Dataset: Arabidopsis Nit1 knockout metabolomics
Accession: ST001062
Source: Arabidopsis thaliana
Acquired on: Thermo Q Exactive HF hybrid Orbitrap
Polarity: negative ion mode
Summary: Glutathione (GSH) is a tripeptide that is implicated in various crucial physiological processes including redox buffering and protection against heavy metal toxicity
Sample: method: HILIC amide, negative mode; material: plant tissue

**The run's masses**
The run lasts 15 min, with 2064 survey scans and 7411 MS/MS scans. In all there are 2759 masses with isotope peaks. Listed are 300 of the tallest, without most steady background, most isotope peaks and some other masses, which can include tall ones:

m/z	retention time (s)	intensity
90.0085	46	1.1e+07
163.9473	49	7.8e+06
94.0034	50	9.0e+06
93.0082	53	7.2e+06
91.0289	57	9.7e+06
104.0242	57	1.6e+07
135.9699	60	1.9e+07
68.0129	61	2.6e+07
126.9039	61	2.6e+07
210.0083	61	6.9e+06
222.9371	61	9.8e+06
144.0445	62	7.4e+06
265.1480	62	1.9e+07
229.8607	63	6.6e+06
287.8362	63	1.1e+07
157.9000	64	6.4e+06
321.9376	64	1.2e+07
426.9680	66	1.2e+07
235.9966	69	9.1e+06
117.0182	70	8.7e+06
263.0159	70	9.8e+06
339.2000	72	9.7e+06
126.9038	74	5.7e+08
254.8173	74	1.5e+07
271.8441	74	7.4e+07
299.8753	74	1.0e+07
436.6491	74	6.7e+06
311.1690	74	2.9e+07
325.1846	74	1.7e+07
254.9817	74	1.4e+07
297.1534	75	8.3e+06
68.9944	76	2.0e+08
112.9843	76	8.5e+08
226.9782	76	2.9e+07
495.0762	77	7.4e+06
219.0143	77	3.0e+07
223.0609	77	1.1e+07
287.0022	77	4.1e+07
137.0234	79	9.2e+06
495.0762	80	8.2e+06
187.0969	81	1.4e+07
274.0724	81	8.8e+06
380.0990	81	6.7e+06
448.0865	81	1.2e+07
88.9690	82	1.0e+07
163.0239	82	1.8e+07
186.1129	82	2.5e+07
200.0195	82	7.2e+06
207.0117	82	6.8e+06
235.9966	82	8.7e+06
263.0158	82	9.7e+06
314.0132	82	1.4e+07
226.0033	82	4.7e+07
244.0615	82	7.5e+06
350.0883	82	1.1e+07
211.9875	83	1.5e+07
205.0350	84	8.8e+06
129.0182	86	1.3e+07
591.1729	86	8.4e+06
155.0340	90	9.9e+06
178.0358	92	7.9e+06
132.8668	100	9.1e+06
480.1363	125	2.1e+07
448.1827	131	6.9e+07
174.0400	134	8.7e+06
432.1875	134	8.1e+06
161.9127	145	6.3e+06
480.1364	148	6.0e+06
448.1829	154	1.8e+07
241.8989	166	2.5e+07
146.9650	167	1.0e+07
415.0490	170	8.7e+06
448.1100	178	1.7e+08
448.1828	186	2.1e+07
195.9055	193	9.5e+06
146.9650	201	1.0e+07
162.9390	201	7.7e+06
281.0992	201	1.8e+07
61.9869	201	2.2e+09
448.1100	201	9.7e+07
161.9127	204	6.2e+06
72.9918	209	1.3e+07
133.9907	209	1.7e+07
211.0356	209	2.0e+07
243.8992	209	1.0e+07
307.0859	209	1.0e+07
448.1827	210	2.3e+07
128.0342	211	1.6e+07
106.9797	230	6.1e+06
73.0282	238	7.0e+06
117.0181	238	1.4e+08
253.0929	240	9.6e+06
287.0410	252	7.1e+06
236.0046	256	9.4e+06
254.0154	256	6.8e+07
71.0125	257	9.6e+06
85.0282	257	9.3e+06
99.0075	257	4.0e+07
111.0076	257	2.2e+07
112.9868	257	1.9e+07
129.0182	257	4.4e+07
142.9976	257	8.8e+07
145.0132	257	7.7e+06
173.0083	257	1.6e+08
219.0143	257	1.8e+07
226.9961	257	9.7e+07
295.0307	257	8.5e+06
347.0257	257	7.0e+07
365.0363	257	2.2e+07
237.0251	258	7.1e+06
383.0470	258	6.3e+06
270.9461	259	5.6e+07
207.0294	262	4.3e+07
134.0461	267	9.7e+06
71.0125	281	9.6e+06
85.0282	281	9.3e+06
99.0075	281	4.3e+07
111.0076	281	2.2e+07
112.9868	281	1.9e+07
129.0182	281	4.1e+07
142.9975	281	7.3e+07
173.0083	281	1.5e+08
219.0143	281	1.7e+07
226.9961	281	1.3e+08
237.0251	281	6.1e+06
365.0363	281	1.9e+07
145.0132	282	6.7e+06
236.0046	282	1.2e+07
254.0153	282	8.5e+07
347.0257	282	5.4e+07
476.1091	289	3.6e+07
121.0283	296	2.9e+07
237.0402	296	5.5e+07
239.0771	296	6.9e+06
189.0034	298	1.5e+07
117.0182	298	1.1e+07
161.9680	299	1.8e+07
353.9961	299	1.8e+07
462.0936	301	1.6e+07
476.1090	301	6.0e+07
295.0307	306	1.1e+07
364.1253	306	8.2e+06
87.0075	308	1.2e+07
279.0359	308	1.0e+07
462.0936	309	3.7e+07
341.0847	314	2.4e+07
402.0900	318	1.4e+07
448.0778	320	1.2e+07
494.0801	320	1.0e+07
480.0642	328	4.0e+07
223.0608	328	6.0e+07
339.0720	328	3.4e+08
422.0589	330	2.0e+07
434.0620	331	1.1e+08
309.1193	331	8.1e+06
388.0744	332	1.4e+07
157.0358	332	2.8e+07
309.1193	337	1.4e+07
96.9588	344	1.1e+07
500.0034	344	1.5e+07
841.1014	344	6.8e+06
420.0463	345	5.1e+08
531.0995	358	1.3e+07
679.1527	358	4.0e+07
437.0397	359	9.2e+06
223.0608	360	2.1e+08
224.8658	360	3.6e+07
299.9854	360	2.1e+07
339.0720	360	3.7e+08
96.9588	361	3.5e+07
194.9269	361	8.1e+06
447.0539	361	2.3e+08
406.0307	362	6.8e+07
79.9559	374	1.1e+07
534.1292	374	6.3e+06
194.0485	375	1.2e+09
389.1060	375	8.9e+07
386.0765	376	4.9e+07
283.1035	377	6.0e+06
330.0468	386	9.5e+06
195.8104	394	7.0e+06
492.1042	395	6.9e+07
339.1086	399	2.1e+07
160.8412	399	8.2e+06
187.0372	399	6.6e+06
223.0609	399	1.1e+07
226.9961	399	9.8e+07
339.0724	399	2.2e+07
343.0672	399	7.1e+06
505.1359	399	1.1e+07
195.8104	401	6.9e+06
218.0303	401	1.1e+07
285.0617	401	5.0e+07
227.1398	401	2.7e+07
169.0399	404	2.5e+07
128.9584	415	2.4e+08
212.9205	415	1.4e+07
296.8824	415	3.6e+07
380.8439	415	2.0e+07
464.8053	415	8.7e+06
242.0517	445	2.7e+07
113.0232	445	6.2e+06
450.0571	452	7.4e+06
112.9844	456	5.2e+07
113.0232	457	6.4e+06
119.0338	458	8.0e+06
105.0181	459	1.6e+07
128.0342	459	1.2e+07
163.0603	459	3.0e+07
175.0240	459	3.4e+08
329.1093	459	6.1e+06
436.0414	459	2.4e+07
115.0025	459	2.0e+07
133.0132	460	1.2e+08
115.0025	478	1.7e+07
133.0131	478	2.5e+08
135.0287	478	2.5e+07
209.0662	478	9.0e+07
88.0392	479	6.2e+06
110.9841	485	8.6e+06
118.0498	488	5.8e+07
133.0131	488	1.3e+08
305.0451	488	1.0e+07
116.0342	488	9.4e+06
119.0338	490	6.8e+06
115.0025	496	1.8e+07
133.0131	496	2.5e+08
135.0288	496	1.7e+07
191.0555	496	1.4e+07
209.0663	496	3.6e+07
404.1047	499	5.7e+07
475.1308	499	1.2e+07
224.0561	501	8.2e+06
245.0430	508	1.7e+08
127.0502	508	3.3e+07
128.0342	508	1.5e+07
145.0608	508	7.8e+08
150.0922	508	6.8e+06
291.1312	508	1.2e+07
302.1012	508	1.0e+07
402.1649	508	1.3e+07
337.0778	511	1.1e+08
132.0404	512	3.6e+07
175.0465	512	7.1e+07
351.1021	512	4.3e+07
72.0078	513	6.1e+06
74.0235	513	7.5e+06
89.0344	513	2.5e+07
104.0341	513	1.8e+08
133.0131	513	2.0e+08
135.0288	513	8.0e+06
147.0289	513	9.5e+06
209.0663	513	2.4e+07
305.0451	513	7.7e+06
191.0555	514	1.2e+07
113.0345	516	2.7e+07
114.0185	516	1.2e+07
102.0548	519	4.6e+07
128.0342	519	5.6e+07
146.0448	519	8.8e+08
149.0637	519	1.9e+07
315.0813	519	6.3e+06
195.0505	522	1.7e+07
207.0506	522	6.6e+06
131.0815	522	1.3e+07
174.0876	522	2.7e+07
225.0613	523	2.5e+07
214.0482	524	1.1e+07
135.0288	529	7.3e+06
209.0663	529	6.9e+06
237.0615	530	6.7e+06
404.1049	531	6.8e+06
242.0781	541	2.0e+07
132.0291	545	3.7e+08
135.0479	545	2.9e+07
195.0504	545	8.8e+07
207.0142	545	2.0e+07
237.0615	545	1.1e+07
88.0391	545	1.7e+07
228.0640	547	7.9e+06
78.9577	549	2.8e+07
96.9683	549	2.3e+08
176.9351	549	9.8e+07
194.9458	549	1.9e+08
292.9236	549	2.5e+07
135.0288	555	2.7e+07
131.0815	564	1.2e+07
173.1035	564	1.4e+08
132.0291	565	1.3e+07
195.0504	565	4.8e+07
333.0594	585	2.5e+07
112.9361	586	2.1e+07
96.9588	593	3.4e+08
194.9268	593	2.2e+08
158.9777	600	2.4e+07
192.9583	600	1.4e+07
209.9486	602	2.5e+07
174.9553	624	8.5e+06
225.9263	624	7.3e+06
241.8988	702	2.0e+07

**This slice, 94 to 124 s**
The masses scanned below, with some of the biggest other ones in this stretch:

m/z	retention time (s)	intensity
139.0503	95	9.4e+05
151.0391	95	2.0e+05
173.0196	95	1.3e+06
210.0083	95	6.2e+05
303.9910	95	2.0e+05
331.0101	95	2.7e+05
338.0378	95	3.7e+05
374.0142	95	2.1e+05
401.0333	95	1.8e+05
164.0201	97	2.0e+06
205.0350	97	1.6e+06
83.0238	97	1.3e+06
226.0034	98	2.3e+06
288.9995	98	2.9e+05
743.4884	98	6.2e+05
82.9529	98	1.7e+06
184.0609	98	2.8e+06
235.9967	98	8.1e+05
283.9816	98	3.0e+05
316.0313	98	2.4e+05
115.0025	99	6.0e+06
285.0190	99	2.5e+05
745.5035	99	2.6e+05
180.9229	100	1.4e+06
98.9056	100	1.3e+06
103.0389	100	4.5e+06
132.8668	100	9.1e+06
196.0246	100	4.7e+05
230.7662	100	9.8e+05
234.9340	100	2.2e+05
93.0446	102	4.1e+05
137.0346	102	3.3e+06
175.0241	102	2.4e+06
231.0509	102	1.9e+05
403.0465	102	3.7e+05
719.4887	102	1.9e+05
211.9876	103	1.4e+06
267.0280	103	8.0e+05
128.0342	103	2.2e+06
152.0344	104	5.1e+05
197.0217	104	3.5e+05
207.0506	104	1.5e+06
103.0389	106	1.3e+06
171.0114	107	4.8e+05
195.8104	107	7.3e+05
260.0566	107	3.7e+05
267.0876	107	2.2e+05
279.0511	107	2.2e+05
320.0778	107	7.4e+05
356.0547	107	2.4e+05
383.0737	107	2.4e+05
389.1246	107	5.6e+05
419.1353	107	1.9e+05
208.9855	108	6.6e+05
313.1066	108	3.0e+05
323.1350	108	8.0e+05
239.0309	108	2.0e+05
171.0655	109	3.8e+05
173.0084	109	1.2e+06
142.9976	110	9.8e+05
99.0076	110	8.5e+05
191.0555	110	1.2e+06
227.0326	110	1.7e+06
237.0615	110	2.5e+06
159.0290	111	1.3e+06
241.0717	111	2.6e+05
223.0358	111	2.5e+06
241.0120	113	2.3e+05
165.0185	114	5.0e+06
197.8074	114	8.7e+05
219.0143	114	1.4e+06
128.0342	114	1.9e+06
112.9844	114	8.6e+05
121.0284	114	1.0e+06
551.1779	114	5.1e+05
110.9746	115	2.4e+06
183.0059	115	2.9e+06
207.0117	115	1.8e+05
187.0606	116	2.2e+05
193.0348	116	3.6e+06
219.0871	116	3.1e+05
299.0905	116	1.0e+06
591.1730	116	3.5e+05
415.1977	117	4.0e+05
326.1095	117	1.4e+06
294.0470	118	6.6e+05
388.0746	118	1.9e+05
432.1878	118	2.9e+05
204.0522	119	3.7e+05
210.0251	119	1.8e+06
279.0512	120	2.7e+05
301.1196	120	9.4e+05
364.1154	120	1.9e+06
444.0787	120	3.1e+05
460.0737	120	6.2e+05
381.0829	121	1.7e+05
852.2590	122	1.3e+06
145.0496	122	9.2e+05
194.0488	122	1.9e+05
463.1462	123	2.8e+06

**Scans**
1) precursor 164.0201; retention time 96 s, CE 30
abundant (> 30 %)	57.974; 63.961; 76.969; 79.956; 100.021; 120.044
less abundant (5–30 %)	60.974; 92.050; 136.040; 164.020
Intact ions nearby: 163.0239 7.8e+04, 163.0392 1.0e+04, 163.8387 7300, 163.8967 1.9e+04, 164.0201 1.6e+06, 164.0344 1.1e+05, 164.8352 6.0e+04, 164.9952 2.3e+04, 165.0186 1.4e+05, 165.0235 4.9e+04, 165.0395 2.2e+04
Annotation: Likely inorganic or metal-containing ion.

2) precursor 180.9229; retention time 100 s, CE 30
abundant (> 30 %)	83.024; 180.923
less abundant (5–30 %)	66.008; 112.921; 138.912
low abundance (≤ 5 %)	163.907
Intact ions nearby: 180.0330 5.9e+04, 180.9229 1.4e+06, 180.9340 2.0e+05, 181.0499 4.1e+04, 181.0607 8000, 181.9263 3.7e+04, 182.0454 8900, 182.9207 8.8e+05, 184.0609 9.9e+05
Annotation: Neutral losses: C2H2O to 138.912. No formula scored well. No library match.

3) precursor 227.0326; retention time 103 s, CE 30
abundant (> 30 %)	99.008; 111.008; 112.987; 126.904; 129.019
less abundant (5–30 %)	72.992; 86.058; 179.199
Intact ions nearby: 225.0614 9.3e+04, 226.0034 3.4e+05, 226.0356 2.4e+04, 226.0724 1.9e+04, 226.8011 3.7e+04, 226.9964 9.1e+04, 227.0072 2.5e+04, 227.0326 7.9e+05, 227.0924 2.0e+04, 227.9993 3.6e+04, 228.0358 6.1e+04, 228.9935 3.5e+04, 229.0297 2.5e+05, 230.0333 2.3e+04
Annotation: C7H12ClO6-; most likely C7H12O6 as [M+Cl]-. No structure assigned. This ion alone may not settle the call.
Fragment ions: m/z 72.992 C2HO3-; m/z 99.008 C4H3O3-; m/z 111.008 C5H3O3-; m/z 112.987 C4HO4-; m/z 129.019 C5H5O4-

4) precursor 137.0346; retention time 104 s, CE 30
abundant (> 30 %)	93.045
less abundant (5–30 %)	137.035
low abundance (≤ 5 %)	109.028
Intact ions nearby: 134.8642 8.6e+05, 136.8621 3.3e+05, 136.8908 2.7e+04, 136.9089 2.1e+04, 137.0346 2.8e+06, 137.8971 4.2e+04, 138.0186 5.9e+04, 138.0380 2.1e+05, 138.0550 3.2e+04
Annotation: C6H5N2O2-; most likely C6H6N2O2 as [M-H]-. No structure assigned.
Fragment ions: m/z 93.045 C5H5N2-; m/z 137.035 C6H5N2O2- (precursor)
Ranked candidates for C6H6N2O2 [M-H]-: 2-aminonicotinic acid, Nc1ncccc1C(=O)O: 33%; 4-aminonicotinic acid, Nc1ccncc1C(=O)O: 4%; 6-aminonicotinic acid, Nc1ccc(C(=O)O)cn1: 3%; not listed: 60%

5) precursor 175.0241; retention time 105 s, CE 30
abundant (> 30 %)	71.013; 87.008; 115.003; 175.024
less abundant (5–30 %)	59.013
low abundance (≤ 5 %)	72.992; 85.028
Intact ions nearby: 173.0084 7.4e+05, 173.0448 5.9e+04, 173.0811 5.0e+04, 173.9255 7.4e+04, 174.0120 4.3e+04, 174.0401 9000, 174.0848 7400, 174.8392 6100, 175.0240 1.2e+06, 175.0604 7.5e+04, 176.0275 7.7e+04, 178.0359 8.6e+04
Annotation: Putatively Ascorbic acid (C6H8O6, [M-H]-): O=C1OC(C(O)CO)C(O)=C1O The isomer OCC(O)c1oc(O)c(O)c1O fits about as well. Belongs to Organoheterocyclic compounds / Dihydrofurans.
Fragment ions: m/z 59.013 C2H3O2-; m/z 71.013 C3H3O2-; m/z 72.992 C2HO3-; m/z 85.028 C4H5O2-; m/z 87.008 C3H3O3-; m/z 115.003 C4H3O4-; m/z 175.024 C6H7O6- (precursor)

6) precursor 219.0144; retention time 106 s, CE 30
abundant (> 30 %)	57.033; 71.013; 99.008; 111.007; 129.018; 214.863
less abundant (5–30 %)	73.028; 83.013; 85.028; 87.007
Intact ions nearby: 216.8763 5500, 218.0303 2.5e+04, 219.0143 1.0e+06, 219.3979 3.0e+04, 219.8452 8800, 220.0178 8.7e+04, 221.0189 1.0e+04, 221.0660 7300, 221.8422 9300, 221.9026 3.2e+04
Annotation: Ion formula C7H7O8-; adduct and structure open.
Fragment ions: m/z 57.033 C3H5O-; m/z 71.013 C3H3O2-; m/z 73.028 C3H5O2-; m/z 83.013 C4H3O2-; m/z 85.028 C4H5O2-; m/z 87.007 C3H3O3-; m/z 99.008 C4H3O3-; m/z 111.007 C5H3O3-; m/z 129.018 C5H5O4-

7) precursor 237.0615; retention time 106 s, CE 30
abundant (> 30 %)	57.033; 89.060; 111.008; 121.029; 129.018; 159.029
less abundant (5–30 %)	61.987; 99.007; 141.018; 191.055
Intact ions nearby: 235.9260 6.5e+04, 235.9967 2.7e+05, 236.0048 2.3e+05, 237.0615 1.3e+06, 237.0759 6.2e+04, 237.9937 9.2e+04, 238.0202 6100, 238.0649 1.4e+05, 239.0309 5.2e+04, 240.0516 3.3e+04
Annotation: Appears at about the same time as scan 3, and the two masses fit one molecule, C7H12O6, as [M+Cl]- there and [M+HCOO]- here. The ion is then C8H13O8-.
Fragment ions: m/z 57.033 C3H5O-; m/z 89.060 C4H9O2-; m/z 99.007 C4H3O3-; m/z 111.008 C5H3O3-; m/z 121.029 C7H5O2-; m/z 129.018 C5H5O4-; m/z 141.018 C6H5O4-; m/z 159.029 C6H7O5-; m/z 191.055 C7H11O6-

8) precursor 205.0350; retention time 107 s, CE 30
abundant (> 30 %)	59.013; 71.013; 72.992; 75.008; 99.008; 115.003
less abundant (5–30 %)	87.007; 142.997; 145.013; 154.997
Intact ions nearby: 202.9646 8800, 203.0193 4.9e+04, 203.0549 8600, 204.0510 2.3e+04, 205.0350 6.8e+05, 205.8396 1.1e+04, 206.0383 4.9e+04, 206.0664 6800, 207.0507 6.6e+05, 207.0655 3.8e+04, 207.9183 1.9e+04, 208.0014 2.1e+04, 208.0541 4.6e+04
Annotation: Ion formula C7H9O7-; adduct and structure open.
Fragment ions: m/z 59.013 C2H3O2-; m/z 71.013 C3H3O2-; m/z 72.992 C2HO3-; m/z 75.008 C2H3O3-; m/z 87.007 C3H3O3-; m/z 99.008 C4H3O3-; m/z 115.003 C4H3O4-; m/z 142.997 C5H3O5-; m/z 145.013 C5H5O5-

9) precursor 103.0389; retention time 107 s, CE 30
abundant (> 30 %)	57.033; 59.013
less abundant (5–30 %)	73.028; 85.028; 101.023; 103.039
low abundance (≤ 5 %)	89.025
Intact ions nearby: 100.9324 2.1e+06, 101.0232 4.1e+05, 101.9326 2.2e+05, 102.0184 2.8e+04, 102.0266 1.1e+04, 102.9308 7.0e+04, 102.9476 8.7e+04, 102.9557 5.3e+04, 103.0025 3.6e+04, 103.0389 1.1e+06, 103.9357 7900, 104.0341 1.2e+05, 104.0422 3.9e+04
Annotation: Ion formula C4H7O3-; adduct and structure open.
Fragment ions: m/z 57.033 C3H5O-; m/z 59.013 C2H3O2-; m/z 73.028 C3H5O2-; m/z 85.028 C4H5O2-; m/z 89.025 C3H5O3-; m/z 103.039 C4H7O3- (precursor)

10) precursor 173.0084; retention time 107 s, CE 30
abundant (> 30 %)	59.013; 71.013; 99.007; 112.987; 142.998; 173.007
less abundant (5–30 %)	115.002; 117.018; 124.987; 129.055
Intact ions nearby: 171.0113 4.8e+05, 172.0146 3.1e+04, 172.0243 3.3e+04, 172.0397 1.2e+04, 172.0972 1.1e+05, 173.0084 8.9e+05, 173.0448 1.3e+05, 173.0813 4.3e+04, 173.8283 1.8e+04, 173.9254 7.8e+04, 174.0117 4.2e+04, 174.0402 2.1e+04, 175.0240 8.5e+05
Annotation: Tentative: Dehydroascorbic acid (C6H6O6, [M-H]-), O=C1OC(C(O)CO)C(=O)C1=O, or a close isomer. Belongs to Lactones.
Fragment ions: m/z 59.013 C2H3O2-; m/z 71.013 C3H3O2-; m/z 99.007 C4H3O3-; m/z 112.987 C4HO4-; m/z 115.002 C4H3O4-; m/z 142.998 C5H3O5-; m/z 173.007 C6H5O6- (precursor)

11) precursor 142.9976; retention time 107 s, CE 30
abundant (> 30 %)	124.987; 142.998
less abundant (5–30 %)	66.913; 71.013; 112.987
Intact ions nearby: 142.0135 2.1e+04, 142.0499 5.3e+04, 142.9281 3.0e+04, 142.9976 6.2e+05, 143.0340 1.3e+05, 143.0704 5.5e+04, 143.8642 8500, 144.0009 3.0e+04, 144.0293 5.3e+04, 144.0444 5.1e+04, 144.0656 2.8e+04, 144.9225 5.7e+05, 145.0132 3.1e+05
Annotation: Ion formula C5H3O5-; adduct and structure open.
Fragment ions: m/z 71.013 C3H3O2-; m/z 112.987 C4HO4-; m/z 142.998 C5H3O5- (precursor)

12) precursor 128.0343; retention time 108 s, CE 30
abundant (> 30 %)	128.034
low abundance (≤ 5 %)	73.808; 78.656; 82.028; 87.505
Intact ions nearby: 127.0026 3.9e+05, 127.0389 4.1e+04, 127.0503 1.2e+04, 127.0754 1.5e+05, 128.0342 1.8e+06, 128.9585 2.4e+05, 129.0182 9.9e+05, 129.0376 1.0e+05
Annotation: Ion formula C5H6NO3-; adduct and structure open. This scan alone may not settle the call.

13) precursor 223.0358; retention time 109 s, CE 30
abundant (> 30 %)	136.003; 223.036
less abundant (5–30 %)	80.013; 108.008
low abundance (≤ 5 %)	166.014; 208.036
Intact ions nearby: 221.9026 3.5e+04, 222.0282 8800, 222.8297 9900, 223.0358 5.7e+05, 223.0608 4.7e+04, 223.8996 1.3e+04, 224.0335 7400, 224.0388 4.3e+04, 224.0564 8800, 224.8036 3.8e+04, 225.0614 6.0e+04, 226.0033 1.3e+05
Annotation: Best ion formula, uncertain: C9H7N2O5-.
Fragment ions: m/z 80.013 C4H2NO-; m/z 166.014 C7H4NO4-; m/z 223.036 C9H7N2O5- (precursor)

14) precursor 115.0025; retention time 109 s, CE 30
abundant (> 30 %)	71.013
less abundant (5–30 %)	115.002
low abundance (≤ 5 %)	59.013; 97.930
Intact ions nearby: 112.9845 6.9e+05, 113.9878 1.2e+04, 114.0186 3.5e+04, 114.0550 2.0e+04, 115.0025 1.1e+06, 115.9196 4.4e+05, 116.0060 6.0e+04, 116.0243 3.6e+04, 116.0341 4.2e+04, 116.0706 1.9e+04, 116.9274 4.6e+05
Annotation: Ion formula C4H3O4-; adduct and structure open.
Fragment ions: m/z 71.013 C3H3O2-; m/z 115.002 C4H3O4- (precursor)

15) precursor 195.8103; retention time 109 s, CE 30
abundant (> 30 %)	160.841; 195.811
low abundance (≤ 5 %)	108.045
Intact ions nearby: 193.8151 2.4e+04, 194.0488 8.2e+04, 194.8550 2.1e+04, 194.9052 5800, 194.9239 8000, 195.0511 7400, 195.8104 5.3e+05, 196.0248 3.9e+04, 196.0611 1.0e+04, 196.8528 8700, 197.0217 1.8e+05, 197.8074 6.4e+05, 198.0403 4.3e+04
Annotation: Likely inorganic or metal-containing ion.

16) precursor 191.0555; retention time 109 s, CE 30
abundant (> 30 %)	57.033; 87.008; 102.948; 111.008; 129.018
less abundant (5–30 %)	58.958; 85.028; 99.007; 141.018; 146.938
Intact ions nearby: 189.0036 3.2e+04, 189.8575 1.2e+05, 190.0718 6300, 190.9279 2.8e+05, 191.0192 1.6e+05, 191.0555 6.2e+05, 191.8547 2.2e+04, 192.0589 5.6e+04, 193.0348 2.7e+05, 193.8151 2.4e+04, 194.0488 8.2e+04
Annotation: Ion formula C7H11O6-; adduct and structure open.
Fragment ions: m/z 57.033 C3H5O-; m/z 85.028 C4H5O2-; m/z 87.008 C3H3O3-; m/z 99.007 C4H3O3-; m/z 111.008 C5H3O3-; m/z 129.018 C5H5O4-; m/z 141.018 C6H5O4-

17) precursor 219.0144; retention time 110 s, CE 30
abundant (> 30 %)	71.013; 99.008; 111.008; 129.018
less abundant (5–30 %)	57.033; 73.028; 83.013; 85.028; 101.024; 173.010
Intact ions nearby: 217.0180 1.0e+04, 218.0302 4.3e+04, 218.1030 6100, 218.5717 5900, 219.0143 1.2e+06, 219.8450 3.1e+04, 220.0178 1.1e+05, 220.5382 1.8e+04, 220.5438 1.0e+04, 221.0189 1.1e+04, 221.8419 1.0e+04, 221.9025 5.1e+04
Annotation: Ion formula C7H7O8-; adduct and structure open.
Fragment ions: m/z 57.033 C3H5O-; m/z 71.013 C3H3O2-; m/z 73.028 C3H5O2-; m/z 83.013 C4H3O2-; m/z 85.028 C4H5O2-; m/z 99.008 C4H3O3-; m/z 101.024 C4H5O3-; m/z 111.008 C5H3O3-; m/z 129.018 C5H5O4-

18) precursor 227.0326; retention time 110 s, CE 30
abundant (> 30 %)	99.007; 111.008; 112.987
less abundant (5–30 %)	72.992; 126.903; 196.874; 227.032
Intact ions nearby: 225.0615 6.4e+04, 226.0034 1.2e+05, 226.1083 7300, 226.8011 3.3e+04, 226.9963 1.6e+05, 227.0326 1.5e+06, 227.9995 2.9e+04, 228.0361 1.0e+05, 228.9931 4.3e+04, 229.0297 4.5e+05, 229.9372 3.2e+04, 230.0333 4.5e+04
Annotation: C7H12ClO6-; most likely C7H12O6 as [M+Cl]-. No structure assigned. This ion alone may not settle the call.
Fragment ions: m/z 72.992 C2HO3-; m/z 99.007 C4H3O3-; m/z 111.008 C5H3O3-; m/z 112.987 C4HO4-; m/z 227.032 C7H12ClO6- (precursor)

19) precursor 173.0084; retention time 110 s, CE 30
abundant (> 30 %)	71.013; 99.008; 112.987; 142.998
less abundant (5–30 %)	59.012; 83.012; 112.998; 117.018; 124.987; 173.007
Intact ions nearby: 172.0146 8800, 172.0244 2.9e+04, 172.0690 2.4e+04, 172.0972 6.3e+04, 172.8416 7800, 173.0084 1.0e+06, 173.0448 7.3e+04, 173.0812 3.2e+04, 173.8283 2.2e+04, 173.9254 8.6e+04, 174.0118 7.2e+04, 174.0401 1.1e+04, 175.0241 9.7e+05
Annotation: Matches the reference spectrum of Dehydroascorbic acid. Formula C6H6O6, ion [M-H]-, structure O=C1OC(C(O)CO)C(=O)C1=O. Class: Organoheterocyclic compounds / Lactones.
Fragment ions: m/z 59.012 C2H3O2- acetate or sugar cross-ring ion; m/z 71.013 C3H3O2-; m/z 83.012 C4H3O2-; m/z 99.008 C4H3O3-; m/z 112.987 C4HO4-; m/z 142.998 C5H3O5-; m/z 173.007 C6H5O6- (precursor)

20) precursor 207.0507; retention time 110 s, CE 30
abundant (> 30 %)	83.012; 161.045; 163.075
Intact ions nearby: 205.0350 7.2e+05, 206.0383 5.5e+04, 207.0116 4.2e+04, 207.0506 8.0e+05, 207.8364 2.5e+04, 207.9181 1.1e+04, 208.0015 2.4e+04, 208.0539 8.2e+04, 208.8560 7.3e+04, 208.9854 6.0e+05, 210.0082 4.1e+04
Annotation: Ion formula C7H11O7-; adduct and structure open.
Fragment ions: m/z 83.012 C4H3O2-; m/z 161.045 C6H9O5-

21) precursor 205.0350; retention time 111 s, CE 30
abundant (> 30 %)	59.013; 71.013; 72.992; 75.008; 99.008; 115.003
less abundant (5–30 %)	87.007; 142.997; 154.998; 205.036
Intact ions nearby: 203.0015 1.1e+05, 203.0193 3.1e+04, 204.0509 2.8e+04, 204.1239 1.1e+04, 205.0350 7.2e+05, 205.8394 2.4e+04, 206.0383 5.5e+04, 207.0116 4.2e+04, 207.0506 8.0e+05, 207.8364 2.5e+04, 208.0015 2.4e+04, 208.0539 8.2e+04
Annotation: Ion formula C7H9O7-; adduct and structure open.
Fragment ions: m/z 59.013 C2H3O2-; m/z 71.013 C3H3O2-; m/z 72.992 C2HO3-; m/z 75.008 C2H3O3-; m/z 87.007 C3H3O3-; m/z 99.008 C4H3O3-; m/z 115.003 C4H3O4-; m/z 142.997 C5H3O5-; m/z 205.036 C7H9O7- (precursor)

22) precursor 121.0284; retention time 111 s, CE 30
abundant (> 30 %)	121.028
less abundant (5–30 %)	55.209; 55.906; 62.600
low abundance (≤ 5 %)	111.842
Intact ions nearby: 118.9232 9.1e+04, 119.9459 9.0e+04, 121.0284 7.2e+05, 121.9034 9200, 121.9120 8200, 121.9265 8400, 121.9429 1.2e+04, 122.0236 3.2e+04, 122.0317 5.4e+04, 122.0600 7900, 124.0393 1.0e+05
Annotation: Ion formula C7H5O2-; adduct and structure open. Possibly formed in the source.

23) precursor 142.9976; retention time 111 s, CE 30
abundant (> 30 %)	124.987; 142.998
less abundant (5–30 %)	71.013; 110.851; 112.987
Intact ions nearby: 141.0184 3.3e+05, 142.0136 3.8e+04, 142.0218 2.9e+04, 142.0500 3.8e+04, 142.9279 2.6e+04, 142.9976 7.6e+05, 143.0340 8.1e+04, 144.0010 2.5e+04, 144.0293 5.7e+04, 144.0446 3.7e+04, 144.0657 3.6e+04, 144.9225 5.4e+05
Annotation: Ion formula C5H3O5-; adduct and structure open.
Fragment ions: m/z 71.013 C3H3O2-; m/z 112.987 C4HO4-; m/z 142.998 C5H3O5- (precursor)

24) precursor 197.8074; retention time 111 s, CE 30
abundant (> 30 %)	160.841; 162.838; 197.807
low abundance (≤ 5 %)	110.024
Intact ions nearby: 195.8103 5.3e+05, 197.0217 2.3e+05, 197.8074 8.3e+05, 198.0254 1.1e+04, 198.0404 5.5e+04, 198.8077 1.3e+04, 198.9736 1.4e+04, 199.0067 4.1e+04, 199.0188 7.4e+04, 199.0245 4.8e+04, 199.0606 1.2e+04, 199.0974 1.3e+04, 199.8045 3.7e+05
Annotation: Likely inorganic or metal-containing ion. This scan alone may not settle the call.

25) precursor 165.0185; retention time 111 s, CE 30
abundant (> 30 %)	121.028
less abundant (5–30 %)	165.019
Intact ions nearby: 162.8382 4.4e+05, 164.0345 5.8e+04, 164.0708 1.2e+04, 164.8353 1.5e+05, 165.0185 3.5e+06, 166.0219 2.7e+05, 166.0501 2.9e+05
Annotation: C8H5O4-; most likely C8H6O4 as [M-H]-. No structure assigned.
Fragment ions: m/z 121.028 C7H5O2-; m/z 165.019 C8H5O4- (precursor)

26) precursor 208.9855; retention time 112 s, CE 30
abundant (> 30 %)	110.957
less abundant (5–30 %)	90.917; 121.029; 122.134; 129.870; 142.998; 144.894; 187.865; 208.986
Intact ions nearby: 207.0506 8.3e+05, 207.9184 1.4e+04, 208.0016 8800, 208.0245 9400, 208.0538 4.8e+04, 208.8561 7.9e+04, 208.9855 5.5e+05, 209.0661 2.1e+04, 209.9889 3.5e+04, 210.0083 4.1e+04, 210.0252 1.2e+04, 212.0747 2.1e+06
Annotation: Likely inorganic or metal-containing ion.

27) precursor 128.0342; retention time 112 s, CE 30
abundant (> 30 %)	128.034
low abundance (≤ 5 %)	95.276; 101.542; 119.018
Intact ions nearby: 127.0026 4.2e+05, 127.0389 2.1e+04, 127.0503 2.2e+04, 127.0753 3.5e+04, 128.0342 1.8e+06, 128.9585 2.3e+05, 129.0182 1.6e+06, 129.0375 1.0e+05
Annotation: Ion formula C5H6NO3-; adduct and structure open. This scan alone may not settle the call.

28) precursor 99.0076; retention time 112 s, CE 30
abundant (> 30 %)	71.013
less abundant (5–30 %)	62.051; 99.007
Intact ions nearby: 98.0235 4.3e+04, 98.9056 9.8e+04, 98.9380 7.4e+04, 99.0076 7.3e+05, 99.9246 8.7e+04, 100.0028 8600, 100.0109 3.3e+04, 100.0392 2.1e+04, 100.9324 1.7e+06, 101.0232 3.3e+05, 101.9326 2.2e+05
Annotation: Ion formula C4H3O3-; adduct and structure open. This scan alone may not settle the call.
Fragment ions: m/z 71.013 C3H3O2-; m/z 99.007 C4H3O3- (precursor)

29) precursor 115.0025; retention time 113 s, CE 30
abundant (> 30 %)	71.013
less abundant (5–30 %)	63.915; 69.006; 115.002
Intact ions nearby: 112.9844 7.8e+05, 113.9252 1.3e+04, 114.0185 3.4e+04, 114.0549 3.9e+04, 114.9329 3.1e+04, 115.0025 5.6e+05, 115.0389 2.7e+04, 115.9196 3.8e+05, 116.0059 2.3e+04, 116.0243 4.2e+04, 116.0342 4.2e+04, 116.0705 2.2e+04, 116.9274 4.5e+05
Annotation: Ion formula C4H3O4-; adduct and structure open.
Fragment ions: m/z 71.013 C3H3O2-; m/z 115.002 C4H3O4- (precursor)

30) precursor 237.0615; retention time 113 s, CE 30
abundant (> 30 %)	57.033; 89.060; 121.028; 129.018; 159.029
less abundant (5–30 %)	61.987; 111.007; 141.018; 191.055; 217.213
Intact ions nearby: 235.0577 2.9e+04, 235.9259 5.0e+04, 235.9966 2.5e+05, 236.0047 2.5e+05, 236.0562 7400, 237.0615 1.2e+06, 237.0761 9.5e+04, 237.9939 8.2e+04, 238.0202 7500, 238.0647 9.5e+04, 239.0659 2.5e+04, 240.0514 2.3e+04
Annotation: Appears at about the same time as scan 3, and the two masses fit one molecule, C7H12O6, as [M+Cl]- there and [M+HCOO]- here. So this ion is probably C8H13O8-.
Fragment ions: m/z 57.033 C3H5O-; m/z 89.060 C4H9O2-; m/z 111.007 C5H3O3-; m/z 121.028 C7H5O2-; m/z 129.018 C5H5O4-; m/z 141.018 C6H5O4-; m/z 159.029 C6H7O5-; m/z 191.055 C7H11O6-

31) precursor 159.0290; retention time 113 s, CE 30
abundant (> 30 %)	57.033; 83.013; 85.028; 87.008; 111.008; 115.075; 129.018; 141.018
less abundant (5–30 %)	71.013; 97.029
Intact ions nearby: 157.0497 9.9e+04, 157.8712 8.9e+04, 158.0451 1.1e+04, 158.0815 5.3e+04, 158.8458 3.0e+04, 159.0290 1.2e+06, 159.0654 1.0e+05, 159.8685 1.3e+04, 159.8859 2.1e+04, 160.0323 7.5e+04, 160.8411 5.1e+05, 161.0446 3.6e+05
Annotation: Best ion formula, uncertain: C6H7O5-.
Fragment ions: m/z 57.033 C3H5O-; m/z 71.013 C3H3O2-; m/z 83.013 C4H3O2-; m/z 85.028 C4H5O2-; m/z 87.008 C3H3O3-; m/z 97.029 C5H5O2-; m/z 111.008 C5H3O3-; m/z 129.018 C5H5O4-; m/z 141.018 C6H5O4-

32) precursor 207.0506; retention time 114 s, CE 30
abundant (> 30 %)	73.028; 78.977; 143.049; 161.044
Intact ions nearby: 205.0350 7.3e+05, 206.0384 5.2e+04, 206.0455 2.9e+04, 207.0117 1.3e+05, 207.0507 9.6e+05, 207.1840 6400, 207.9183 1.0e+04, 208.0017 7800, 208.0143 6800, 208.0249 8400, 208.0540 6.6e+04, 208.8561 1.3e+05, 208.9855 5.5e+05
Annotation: Ion formula C7H11O7-; adduct and structure open.

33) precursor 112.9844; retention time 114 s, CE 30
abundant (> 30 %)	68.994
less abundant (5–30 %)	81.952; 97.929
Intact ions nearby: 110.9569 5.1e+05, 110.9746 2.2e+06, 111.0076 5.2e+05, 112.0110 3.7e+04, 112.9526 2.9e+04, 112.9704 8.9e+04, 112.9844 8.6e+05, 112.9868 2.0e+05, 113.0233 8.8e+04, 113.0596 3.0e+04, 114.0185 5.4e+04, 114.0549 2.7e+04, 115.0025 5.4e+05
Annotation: Likely Trifluoroacetic acid, O=C(O)C(F)(F)F (C2HF3O2, [M-H]-). Class: Carboxylic acids and derivatives.
Fragment ions: m/z 68.994 CF3-
Ranked candidates for C2HF3O2 [M-H]-: Trifluoroacetic acid, O=C(O)C(F)(F)F: 82%; not listed: 18%

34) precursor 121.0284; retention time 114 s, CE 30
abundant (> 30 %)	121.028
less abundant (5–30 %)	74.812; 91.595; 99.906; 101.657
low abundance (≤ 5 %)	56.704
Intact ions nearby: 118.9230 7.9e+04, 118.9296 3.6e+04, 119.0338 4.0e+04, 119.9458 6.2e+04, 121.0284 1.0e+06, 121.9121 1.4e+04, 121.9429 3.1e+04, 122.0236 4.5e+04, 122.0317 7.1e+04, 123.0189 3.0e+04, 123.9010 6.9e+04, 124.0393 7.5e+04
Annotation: Ion formula C7H5O2-; adduct and structure open. Possibly formed in the source.

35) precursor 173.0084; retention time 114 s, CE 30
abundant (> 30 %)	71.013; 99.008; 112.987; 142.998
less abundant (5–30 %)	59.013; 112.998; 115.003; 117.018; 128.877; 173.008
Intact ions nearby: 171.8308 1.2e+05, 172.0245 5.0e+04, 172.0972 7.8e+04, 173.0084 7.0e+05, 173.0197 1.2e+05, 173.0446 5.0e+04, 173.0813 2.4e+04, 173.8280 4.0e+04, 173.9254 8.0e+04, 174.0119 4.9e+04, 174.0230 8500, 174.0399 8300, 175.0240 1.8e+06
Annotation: Level 3: C6H6O6 | [M-H]- | Dehydroascorbic acid or isomer | O=C1OC(C(O)CO)C(=O)C1=O. Compound class: Organoheterocyclic compounds / Lactones.
Fragment ions: m/z 59.013 C2H3O2-; m/z 71.013 C3H3O2-; m/z 99.008 C4H3O3-; m/z 112.987 C4HO4-; m/z 115.003 C4H3O4-; m/z 142.998 C5H3O5-; m/z 173.008 C6H5O6- (precursor)

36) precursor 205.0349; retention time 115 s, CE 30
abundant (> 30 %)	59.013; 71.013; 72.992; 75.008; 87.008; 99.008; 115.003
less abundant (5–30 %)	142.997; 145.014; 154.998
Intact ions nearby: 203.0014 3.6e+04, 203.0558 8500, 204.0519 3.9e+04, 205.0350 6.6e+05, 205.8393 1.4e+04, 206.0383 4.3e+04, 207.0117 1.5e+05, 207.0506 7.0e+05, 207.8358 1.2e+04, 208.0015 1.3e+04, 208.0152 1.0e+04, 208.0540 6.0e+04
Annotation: Ion formula C7H9O7-; adduct and structure open.
Fragment ions: m/z 59.013 C2H3O2-; m/z 71.013 C3H3O2-; m/z 72.992 C2HO3-; m/z 75.008 C2H3O3-; m/z 87.008 C3H3O3-; m/z 99.008 C4H3O3-; m/z 115.003 C4H3O4-; m/z 142.997 C5H3O5-; m/z 145.014 C5H5O5-

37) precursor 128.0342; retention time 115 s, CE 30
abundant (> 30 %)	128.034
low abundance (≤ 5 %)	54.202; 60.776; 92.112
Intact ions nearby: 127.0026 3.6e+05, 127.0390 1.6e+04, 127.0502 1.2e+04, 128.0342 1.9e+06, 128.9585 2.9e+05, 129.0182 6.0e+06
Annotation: Best ion formula, uncertain: C5H6NO3-. This scan alone may not settle the call.

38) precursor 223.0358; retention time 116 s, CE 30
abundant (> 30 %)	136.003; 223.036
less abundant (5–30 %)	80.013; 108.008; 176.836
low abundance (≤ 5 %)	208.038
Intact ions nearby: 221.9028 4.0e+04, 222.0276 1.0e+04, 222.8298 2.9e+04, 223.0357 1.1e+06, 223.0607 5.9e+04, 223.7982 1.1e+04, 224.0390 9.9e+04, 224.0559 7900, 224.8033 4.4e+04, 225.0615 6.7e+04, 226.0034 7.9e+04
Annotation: Best ion formula, uncertain: C9H7N2O5-.
Fragment ions: m/z 80.013 C4H2NO-; m/z 223.036 C9H7N2O5- (precursor)

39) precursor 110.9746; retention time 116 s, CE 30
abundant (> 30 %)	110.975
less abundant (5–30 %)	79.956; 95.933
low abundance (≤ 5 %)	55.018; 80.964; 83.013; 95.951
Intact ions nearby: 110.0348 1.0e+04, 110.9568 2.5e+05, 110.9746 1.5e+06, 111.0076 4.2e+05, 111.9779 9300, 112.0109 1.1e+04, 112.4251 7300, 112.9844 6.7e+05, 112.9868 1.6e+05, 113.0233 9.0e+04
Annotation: Likely Methyl bisulfate, COS(=O)(=O)O (CH4O4S, [M-H]-). Class: Organic sulfuric acids and derivatives.
Fragment ions: m/z 80.964 HO3S-; m/z 110.975 CH3O4S- (precursor)
Ranked candidates for CH4O4S [M-H]-: Methyl bisulfate, COS(=O)(=O)O: 78%; not listed: 22%

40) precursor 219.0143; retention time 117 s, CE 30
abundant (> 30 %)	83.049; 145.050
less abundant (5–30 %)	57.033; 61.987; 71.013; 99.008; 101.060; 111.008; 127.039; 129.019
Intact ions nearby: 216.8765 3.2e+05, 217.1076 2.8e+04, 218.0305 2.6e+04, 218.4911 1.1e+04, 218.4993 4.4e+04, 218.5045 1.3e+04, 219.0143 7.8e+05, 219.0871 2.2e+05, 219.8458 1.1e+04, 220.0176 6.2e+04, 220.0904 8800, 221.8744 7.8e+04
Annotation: Best ion formula, uncertain: C7H7O8-.
Fragment ions: m/z 57.033 C3H5O-; m/z 71.013 C3H3O2-; m/z 99.008 C4H3O3-; m/z 111.008 C5H3O3-; m/z 129.019 C5H5O4-

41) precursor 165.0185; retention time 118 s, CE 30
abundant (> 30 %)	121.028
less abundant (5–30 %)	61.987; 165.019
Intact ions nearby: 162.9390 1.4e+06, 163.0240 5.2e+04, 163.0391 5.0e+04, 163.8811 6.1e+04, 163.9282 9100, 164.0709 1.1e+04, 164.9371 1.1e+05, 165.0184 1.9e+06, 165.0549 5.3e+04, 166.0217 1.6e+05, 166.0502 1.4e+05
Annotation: Ion formula C8H5O4-; adduct and structure open.
Fragment ions: m/z 121.028 C7H5O2-; m/z 165.019 C8H5O4- (precursor)

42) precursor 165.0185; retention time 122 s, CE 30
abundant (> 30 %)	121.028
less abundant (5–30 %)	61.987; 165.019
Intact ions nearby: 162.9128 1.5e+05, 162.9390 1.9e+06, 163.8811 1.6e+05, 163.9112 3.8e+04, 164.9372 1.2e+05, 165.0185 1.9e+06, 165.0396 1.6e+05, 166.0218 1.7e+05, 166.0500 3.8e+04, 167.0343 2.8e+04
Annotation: Ion formula C8H5O4-; adduct and structure open. This scan alone may not settle the call.
Fragment ions: m/z 121.028 C7H5O2-; m/z 165.019 C8H5O4- (precursor)

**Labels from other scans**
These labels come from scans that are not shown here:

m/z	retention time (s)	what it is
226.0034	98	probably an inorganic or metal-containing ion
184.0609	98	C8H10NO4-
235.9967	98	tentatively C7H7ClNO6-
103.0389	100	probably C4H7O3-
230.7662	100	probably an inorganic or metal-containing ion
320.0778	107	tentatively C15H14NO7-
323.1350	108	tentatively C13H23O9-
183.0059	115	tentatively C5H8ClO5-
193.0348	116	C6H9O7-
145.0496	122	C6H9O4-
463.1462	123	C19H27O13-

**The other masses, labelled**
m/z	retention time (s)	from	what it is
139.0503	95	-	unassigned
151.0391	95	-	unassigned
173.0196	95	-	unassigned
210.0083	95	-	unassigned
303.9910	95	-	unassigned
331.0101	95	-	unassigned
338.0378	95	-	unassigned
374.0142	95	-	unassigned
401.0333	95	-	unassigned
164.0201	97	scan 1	probably an inorganic or metal-containing ion
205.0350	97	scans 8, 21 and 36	C7H9O7-
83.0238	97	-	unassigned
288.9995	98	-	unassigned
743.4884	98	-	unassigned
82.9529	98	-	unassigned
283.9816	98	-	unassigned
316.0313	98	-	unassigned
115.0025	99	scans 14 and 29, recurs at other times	C4H3O4- (perhaps background, or a peak's tail)
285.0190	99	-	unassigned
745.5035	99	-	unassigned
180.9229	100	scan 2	unassigned
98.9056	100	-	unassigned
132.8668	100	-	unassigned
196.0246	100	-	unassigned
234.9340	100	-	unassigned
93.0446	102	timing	probably an in-source fragment of the molecule that gives 137.0346 (C6H6N2O2)
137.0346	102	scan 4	probably C6H6N2O2 [M-H]-
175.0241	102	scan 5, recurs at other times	putatively Ascorbic acid or an isomer, C6H8O6 [M-H]- (perhaps background, or a peak's tail)
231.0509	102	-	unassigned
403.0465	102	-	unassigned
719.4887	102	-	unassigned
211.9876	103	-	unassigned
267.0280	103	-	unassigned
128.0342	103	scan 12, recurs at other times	probably C5H6NO3- (perhaps background, or a peak's tail)
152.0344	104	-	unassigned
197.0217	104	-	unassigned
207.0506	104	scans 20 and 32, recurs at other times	C7H11O7- (perhaps background, or a peak's tail)
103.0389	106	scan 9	C4H7O3-
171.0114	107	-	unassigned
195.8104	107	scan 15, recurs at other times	probably an inorganic or metal-containing ion (perhaps background, or a peak's tail)
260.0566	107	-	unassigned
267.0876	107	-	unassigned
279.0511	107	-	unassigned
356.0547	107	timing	probably [M+Cl]- of the molecule that gives 320.0778 (tentatively C15H15NO7)
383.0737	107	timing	probably [M+NO3]- of the molecule that gives 320.0778 (tentatively C15H15NO7)
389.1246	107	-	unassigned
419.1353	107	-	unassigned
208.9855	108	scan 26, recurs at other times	probably an inorganic or metal-containing ion (perhaps background, or a peak's tail)
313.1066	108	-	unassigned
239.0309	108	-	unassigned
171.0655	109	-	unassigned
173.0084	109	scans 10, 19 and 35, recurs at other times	putatively Dehydroascorbic acid, C6H6O6 [M-H]- (perhaps background, or a peak's tail)
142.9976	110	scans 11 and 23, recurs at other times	C5H3O5- (perhaps background, or a peak's tail)
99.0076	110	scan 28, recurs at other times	probably C4H3O3- (perhaps background, or a peak's tail)
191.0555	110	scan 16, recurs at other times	C7H11O6- (perhaps background, or a peak's tail)
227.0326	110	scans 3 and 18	probably C7H12O6 [M+Cl]-
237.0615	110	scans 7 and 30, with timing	probably [M+HCOO]- of the molecule that gives 227.0326 (C7H12O6)
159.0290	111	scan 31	tentatively C6H7O5-
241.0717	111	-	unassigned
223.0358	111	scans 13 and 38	tentatively C9H7N2O5-
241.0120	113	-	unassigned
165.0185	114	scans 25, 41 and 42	probably C8H6O4 [M-H]-
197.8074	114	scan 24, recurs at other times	probably an inorganic or metal-containing ion (perhaps background, or a peak's tail)
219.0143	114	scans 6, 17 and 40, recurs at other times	C7H7O8- (perhaps background, or a peak's tail)
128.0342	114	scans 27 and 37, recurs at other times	probably C5H6NO3- (perhaps background, or a peak's tail)
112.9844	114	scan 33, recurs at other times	likely Trifluoroacetic acid, C2HF3O2 [M-H]-, usually a lab contaminant (perhaps background, or a peak's tail)
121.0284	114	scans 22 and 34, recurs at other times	probably C7H5O2- (perhaps background, or a peak's tail)
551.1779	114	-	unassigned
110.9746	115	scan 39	likely Methyl bisulfate, CH4O4S [M-H]-
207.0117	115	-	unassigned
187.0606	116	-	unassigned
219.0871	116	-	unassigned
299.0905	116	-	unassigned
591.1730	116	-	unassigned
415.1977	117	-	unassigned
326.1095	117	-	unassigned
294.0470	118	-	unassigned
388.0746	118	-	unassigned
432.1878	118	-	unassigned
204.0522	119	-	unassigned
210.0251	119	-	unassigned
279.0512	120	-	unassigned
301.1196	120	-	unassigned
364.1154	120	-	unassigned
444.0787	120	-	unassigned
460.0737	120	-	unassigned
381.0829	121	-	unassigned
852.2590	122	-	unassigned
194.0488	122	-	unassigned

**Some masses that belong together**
- At 102 s, 2 masses probably come from one molecule, C6H6N2O2: 137.0346 [M-H]- and 93.0446 fragment.
- At 107 s, 3 masses probably come from one molecule, C15H15NO7: 320.0778 [M-H]-, 356.0547 [M+Cl]- and 383.0737 [M+NO3]-.
- At 110 s, 2 masses probably come from one molecule, C7H12O6: 227.0326 [M+Cl]- and 237.0615 [M+HCOO]-.